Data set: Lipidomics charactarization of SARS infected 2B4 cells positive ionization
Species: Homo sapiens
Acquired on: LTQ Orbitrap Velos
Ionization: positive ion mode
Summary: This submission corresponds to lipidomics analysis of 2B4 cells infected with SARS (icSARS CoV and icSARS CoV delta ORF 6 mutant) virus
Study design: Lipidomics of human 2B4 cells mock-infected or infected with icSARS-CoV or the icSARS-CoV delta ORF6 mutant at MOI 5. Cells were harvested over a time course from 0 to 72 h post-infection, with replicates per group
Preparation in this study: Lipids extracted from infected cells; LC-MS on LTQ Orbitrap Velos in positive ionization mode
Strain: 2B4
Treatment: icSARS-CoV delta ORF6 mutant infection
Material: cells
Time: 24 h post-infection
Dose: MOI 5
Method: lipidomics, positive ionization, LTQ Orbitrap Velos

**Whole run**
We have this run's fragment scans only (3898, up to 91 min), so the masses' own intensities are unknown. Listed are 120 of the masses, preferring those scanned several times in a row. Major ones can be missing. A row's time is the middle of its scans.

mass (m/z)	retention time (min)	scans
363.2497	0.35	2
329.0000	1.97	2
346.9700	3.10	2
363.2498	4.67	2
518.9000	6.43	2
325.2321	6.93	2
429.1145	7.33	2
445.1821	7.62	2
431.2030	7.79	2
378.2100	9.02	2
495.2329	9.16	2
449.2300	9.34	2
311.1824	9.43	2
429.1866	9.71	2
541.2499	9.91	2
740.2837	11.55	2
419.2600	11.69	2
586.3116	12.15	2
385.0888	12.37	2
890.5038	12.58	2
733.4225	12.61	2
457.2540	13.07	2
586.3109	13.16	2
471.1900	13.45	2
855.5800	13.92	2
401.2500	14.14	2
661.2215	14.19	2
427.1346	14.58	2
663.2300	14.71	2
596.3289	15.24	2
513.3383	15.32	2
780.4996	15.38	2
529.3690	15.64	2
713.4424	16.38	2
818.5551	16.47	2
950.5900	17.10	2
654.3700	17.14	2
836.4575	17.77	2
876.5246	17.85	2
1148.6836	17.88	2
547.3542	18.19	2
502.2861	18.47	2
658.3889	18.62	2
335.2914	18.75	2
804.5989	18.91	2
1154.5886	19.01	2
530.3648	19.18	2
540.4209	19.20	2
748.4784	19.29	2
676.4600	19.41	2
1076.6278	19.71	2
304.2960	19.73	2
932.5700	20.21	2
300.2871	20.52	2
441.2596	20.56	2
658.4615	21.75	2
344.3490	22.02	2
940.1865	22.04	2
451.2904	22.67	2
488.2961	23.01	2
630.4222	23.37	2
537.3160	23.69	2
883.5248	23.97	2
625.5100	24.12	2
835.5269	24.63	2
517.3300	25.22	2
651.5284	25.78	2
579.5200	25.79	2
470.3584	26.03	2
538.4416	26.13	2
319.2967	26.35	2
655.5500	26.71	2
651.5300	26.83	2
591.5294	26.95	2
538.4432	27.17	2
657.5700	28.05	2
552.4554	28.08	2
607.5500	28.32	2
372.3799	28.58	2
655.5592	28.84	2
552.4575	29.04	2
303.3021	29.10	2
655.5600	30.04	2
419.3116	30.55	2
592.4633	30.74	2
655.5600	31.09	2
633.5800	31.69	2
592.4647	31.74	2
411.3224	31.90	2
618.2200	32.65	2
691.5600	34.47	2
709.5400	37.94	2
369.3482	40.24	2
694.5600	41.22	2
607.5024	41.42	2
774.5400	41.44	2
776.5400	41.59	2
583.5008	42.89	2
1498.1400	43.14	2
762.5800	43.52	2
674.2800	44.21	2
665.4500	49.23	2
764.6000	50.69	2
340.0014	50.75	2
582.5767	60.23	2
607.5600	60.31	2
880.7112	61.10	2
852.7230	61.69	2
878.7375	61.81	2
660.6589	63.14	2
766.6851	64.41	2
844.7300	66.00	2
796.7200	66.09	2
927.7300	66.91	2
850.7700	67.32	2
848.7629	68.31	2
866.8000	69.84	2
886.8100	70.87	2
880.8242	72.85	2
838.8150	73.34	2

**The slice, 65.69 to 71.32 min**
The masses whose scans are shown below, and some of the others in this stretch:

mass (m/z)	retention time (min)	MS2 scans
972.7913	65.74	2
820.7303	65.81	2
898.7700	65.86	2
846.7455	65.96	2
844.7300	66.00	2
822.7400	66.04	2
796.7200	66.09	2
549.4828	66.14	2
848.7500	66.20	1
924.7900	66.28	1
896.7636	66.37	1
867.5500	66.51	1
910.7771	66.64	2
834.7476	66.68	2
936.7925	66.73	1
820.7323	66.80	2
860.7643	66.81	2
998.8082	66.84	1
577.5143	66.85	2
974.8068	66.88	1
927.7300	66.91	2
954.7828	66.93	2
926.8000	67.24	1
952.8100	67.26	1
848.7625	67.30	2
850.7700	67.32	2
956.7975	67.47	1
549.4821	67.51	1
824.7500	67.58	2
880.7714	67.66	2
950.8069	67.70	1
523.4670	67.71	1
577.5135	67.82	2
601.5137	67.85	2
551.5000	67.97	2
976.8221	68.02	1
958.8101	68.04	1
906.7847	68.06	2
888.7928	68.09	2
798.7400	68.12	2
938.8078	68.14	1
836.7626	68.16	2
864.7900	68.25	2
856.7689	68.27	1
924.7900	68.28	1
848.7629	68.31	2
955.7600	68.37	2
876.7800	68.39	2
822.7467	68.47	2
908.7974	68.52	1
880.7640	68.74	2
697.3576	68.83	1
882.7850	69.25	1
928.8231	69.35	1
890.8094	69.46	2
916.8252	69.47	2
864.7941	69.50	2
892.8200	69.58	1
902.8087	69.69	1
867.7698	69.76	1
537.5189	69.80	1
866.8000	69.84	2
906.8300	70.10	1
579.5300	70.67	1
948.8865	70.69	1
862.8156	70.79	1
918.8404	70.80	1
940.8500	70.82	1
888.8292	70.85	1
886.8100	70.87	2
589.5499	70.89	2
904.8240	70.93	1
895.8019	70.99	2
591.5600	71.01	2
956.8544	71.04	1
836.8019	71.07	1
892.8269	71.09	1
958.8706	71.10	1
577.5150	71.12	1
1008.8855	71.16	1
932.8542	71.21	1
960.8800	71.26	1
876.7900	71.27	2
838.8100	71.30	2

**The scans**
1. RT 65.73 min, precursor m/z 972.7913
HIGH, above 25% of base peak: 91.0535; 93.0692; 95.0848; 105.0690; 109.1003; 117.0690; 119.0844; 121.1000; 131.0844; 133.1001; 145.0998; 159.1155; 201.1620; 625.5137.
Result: Peaks explained: 131.0844 C10H11+, 95.0848 C7H11+, 91.0535 C7H7+. Level 3: TG 60:10 | C63H102O6 | [M+NH4]+.

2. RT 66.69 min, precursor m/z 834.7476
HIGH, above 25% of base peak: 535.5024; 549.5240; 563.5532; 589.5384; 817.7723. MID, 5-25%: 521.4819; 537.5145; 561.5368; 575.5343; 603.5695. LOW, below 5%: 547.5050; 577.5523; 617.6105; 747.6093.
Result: Assigned product ions: 575.5343 C38H71O3+, 547.5050 C36H67O3+. Tentative composition C52H100NO6+.

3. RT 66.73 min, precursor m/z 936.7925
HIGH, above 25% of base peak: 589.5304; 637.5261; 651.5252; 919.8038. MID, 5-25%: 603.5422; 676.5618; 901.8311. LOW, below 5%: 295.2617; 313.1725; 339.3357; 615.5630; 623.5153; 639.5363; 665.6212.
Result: Ion formula C60H106NO6+; adduct and structure open. This scan alone may not settle the call.

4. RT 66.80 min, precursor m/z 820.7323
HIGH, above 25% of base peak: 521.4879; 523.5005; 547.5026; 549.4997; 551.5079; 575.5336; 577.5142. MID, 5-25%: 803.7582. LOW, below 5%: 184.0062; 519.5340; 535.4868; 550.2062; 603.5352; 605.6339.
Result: Assigned product ions: 575.5336 C38H71O3+, 547.5026 C36H67O3+, 521.4879 C34H65O3+. Tentative composition C51H98NO6+.

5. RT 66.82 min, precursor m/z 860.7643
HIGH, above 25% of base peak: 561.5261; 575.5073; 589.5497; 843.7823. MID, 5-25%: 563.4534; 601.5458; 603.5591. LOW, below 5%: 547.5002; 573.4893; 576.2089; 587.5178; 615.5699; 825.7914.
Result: Tentative composition C54H102NO6+. This scan alone may not settle the call. Confidence 0.88.

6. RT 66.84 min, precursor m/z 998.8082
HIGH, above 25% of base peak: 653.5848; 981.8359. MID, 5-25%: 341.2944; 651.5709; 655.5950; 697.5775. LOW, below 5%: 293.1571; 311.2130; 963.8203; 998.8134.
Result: Tentative composition C65H108NO6+. Confidence 0.85.

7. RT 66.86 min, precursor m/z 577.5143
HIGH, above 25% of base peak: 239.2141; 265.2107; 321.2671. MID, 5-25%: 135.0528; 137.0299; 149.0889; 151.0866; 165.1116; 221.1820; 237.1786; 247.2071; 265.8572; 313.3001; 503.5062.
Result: Tentative composition C37H69O4+. This scan alone may not settle the call.

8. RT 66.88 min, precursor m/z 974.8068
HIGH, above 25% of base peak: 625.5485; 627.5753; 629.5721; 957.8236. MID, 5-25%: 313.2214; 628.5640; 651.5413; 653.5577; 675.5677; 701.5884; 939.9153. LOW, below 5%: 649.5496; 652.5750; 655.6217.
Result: Tentative composition C63H108NO6+. This scan alone may not settle the call.

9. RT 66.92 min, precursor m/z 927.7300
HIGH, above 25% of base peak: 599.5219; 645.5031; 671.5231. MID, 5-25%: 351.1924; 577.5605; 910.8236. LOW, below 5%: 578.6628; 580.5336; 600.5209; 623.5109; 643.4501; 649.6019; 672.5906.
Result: Ion formula C59H100NaO6+; adduct and structure open. This scan alone may not settle the call.

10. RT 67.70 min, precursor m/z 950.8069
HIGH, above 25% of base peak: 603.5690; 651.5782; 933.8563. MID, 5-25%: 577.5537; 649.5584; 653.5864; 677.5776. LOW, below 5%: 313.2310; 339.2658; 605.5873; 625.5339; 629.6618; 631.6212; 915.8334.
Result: Ion formula C61H108NO6+; adduct and structure open. This scan alone may not settle the call.

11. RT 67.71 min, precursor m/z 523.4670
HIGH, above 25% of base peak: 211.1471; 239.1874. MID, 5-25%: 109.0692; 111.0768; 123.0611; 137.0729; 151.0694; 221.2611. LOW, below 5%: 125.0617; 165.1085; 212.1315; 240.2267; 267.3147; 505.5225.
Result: Ion formula C33H63O4+; adduct and structure open. This scan alone may not settle the call.

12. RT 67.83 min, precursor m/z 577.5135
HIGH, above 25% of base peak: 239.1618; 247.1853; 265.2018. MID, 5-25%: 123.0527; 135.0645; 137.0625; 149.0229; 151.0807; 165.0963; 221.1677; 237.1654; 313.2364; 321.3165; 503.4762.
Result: Ion formula C37H69O4+; adduct and structure open. This scan alone may not settle the call.

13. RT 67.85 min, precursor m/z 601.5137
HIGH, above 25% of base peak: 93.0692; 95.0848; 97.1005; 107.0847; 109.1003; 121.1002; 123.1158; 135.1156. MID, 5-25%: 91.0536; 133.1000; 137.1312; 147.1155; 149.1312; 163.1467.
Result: Fragment formulas: 135.1156 C10H15+, 121.1002 C9H13+, 109.1003 C8H13+, 95.0848 C7H11+. C39H69O4+; most likely C39H70O5 as [M+H-H2O]+. No structure assigned. Confidence 0.84.

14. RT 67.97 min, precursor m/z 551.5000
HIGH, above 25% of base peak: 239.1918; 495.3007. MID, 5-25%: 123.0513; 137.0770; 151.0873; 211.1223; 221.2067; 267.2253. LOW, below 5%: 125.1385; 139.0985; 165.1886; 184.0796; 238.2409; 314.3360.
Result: Ion formula C35H67O4+; adduct and structure open. This scan alone may not settle the call.

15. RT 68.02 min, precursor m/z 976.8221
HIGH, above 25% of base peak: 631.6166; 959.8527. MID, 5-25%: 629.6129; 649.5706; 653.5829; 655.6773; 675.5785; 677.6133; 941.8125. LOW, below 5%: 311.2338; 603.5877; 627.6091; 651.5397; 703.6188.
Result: Tentative composition C63H110NO6+. This scan alone may not settle the call.

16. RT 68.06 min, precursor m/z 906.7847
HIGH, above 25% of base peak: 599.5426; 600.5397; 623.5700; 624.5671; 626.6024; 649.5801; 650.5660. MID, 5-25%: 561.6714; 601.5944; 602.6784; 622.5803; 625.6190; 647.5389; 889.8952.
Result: Tentative composition C59H104NO5+. Another ion of the same compound would help confirm this. Confidence 0.55.

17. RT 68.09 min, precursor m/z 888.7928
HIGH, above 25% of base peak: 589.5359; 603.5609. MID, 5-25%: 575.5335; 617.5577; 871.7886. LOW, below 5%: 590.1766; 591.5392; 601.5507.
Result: Tentative composition C56H106NO6+.

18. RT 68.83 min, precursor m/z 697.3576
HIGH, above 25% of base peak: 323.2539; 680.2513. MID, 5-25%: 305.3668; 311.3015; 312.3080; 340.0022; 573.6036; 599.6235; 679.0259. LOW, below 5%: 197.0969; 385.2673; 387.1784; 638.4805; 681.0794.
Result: Tentative composition C32H57O16+. Much of the strong signal is not assigned to this ion.

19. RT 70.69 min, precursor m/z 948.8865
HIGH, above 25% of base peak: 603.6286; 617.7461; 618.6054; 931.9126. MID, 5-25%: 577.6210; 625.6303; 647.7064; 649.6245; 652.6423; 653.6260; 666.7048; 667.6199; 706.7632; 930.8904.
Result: Ion formula C60H118NO6+; adduct and structure open.

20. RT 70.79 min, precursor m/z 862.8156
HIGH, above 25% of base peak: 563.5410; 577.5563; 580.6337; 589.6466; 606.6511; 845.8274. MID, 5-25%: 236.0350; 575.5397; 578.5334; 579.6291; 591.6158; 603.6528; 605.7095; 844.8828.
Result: Tentative composition C55H108NO5+. This scan alone may not settle the call.

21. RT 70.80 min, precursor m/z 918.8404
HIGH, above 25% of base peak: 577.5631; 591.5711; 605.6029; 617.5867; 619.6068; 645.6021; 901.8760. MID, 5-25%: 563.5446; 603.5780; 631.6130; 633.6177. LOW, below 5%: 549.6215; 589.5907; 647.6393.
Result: Ion formula C58H112NO6+; adduct and structure open.

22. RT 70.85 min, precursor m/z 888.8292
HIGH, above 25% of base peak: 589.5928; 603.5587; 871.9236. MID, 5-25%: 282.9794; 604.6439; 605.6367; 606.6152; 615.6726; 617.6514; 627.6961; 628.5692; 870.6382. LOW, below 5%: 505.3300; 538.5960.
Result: Tentative composition C57H110NO5+. This scan alone may not settle the call.

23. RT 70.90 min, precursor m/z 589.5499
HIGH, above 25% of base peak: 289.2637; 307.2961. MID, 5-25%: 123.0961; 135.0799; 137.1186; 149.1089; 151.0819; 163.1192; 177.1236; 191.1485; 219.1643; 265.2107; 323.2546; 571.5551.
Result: Peaks explained: 323.2546 C20H35O3+, 307.2961 C21H39O+. Tentative composition C39H73O3+. Confidence 0.72.

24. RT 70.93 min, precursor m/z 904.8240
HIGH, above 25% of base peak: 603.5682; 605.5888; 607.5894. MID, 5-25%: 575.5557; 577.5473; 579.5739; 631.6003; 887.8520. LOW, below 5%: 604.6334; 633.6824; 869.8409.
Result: Tentative composition C57H110NO6+. This scan alone may not settle the call.

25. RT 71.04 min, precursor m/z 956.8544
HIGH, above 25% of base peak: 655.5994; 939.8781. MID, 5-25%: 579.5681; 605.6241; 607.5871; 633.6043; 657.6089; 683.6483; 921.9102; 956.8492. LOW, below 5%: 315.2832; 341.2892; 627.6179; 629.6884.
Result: Tentative composition C61H114NO6+. This scan alone may not settle the call.

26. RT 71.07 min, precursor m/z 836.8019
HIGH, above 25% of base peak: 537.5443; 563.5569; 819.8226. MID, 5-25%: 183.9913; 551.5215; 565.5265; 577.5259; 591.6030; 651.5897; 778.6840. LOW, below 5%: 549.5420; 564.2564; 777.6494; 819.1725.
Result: Tentative composition C53H106NO5+. This scan alone may not settle the call.

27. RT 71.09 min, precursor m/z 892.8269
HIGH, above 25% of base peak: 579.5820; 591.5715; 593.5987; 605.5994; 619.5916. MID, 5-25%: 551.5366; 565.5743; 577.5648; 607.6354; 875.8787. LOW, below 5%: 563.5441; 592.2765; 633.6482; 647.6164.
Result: Fragments: 607.6354 C41H83O2+, 551.5366 C36H71O3+. Tentative composition C56H110NO6+.

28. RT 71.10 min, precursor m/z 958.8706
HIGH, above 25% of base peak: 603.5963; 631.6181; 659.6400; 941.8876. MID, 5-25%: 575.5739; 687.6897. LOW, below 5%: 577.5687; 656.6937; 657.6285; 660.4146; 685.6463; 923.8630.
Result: Ion formula C61H116NO6+; adduct and structure open. This scan alone may not settle the call.

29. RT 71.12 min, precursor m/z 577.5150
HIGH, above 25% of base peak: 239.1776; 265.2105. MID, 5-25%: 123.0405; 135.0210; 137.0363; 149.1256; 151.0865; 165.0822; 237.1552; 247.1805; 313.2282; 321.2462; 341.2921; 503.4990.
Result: Tentative composition C37H69O4+. This scan alone may not settle the call.

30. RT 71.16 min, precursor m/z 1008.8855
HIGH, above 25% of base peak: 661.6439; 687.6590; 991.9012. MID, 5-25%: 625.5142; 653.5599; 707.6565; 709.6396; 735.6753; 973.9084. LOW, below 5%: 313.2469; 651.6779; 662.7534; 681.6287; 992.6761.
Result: Peaks explained: 687.6590 C46H87O3+, 661.6439 C44H85O3+. Tentative composition C65H118NO6+.

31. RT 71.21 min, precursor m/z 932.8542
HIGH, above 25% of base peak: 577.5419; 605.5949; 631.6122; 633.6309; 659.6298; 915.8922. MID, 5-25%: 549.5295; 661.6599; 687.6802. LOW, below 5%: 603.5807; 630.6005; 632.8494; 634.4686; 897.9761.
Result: Ion formula C59H114NO6+; adduct and structure open. This scan alone may not settle the call.

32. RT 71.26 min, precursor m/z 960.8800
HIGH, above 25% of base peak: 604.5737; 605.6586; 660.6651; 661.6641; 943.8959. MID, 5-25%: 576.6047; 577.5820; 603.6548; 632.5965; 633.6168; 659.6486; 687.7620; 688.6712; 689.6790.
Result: Tentative composition C61H116NO6+. The selected precursor is its M+2 isotope peak.

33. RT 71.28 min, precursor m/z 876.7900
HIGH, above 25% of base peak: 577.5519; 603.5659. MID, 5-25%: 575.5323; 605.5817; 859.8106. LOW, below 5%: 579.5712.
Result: Tentative composition C55H106NO6+.

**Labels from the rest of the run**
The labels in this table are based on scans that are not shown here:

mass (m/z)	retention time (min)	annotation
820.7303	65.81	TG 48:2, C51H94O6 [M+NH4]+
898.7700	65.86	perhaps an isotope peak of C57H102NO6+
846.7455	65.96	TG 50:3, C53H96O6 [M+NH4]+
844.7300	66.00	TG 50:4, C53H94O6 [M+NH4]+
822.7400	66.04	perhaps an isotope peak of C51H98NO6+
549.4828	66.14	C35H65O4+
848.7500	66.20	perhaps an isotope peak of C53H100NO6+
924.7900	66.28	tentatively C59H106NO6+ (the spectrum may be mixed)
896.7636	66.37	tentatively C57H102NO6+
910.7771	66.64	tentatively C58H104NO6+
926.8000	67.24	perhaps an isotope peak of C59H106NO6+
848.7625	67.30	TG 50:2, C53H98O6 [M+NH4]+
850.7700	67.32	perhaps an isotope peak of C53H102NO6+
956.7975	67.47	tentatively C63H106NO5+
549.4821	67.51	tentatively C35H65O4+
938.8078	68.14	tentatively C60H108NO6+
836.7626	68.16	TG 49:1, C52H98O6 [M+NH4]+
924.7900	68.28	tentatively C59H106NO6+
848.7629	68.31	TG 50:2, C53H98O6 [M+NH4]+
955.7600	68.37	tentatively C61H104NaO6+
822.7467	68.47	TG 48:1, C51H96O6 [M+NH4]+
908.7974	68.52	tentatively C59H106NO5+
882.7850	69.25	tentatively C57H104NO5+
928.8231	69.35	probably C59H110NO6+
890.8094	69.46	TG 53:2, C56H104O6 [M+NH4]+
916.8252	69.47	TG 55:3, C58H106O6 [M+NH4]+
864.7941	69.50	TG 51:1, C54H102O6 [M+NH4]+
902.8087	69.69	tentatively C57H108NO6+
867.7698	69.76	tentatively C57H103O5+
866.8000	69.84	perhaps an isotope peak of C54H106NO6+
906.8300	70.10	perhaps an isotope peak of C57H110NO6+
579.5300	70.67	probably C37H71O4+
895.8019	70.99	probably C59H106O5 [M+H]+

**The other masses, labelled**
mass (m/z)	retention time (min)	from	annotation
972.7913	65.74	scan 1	TG 60:10, C63H102O6 [M+NH4]+
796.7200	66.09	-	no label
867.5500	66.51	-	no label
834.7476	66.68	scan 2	tentatively C52H100NO6+
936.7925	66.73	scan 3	probably C60H106NO6+
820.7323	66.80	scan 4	tentatively C51H98NO6+
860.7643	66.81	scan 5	tentatively C54H102NO6+
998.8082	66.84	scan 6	tentatively C65H108NO6+
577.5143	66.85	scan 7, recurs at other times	tentatively C37H69O4+ (perhaps background, or a peak's tail)
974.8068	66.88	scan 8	tentatively C63H108NO6+
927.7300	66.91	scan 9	probably C59H100NaO6+
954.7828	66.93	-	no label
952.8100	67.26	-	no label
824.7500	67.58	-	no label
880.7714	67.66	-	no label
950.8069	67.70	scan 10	probably C61H108NO6+
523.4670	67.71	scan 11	probably C33H63O4+
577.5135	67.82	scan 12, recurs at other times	probably C37H69O4+ (perhaps background, or a peak's tail)
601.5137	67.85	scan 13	probably C39H70O5 [M+H-H2O]+
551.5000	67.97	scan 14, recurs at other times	probably C35H67O4+ (perhaps background, or a peak's tail)
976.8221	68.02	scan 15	tentatively C63H110NO6+
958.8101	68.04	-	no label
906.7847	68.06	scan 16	tentatively C59H104NO5+
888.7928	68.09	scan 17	tentatively C56H106NO6+
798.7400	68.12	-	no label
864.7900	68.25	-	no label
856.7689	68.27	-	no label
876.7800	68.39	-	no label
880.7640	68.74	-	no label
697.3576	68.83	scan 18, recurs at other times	tentatively C32H57O16+ (the spectrum may be mixed) (perhaps background, or a peak's tail)
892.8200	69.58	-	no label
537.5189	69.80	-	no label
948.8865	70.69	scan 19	probably C60H118NO6+
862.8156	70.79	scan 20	tentatively C55H108NO5+
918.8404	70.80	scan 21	probably C58H112NO6+
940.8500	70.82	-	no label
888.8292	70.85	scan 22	tentatively C57H110NO5+
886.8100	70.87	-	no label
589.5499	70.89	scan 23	tentatively C39H73O3+
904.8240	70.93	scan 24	tentatively C57H110NO6+
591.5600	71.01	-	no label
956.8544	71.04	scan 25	tentatively C61H114NO6+
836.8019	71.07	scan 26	tentatively C53H106NO5+
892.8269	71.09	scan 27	tentatively C56H110NO6+
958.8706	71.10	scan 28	probably C61H116NO6+
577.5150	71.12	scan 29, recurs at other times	tentatively C37H69O4+ (perhaps background, or a peak's tail)
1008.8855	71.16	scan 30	tentatively C65H118NO6+
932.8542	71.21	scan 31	probably C59H114NO6+
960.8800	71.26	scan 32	perhaps an isotope peak of C61H116NO6+
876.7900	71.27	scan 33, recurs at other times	tentatively C55H106NO6+ (perhaps background, or a peak's tail)
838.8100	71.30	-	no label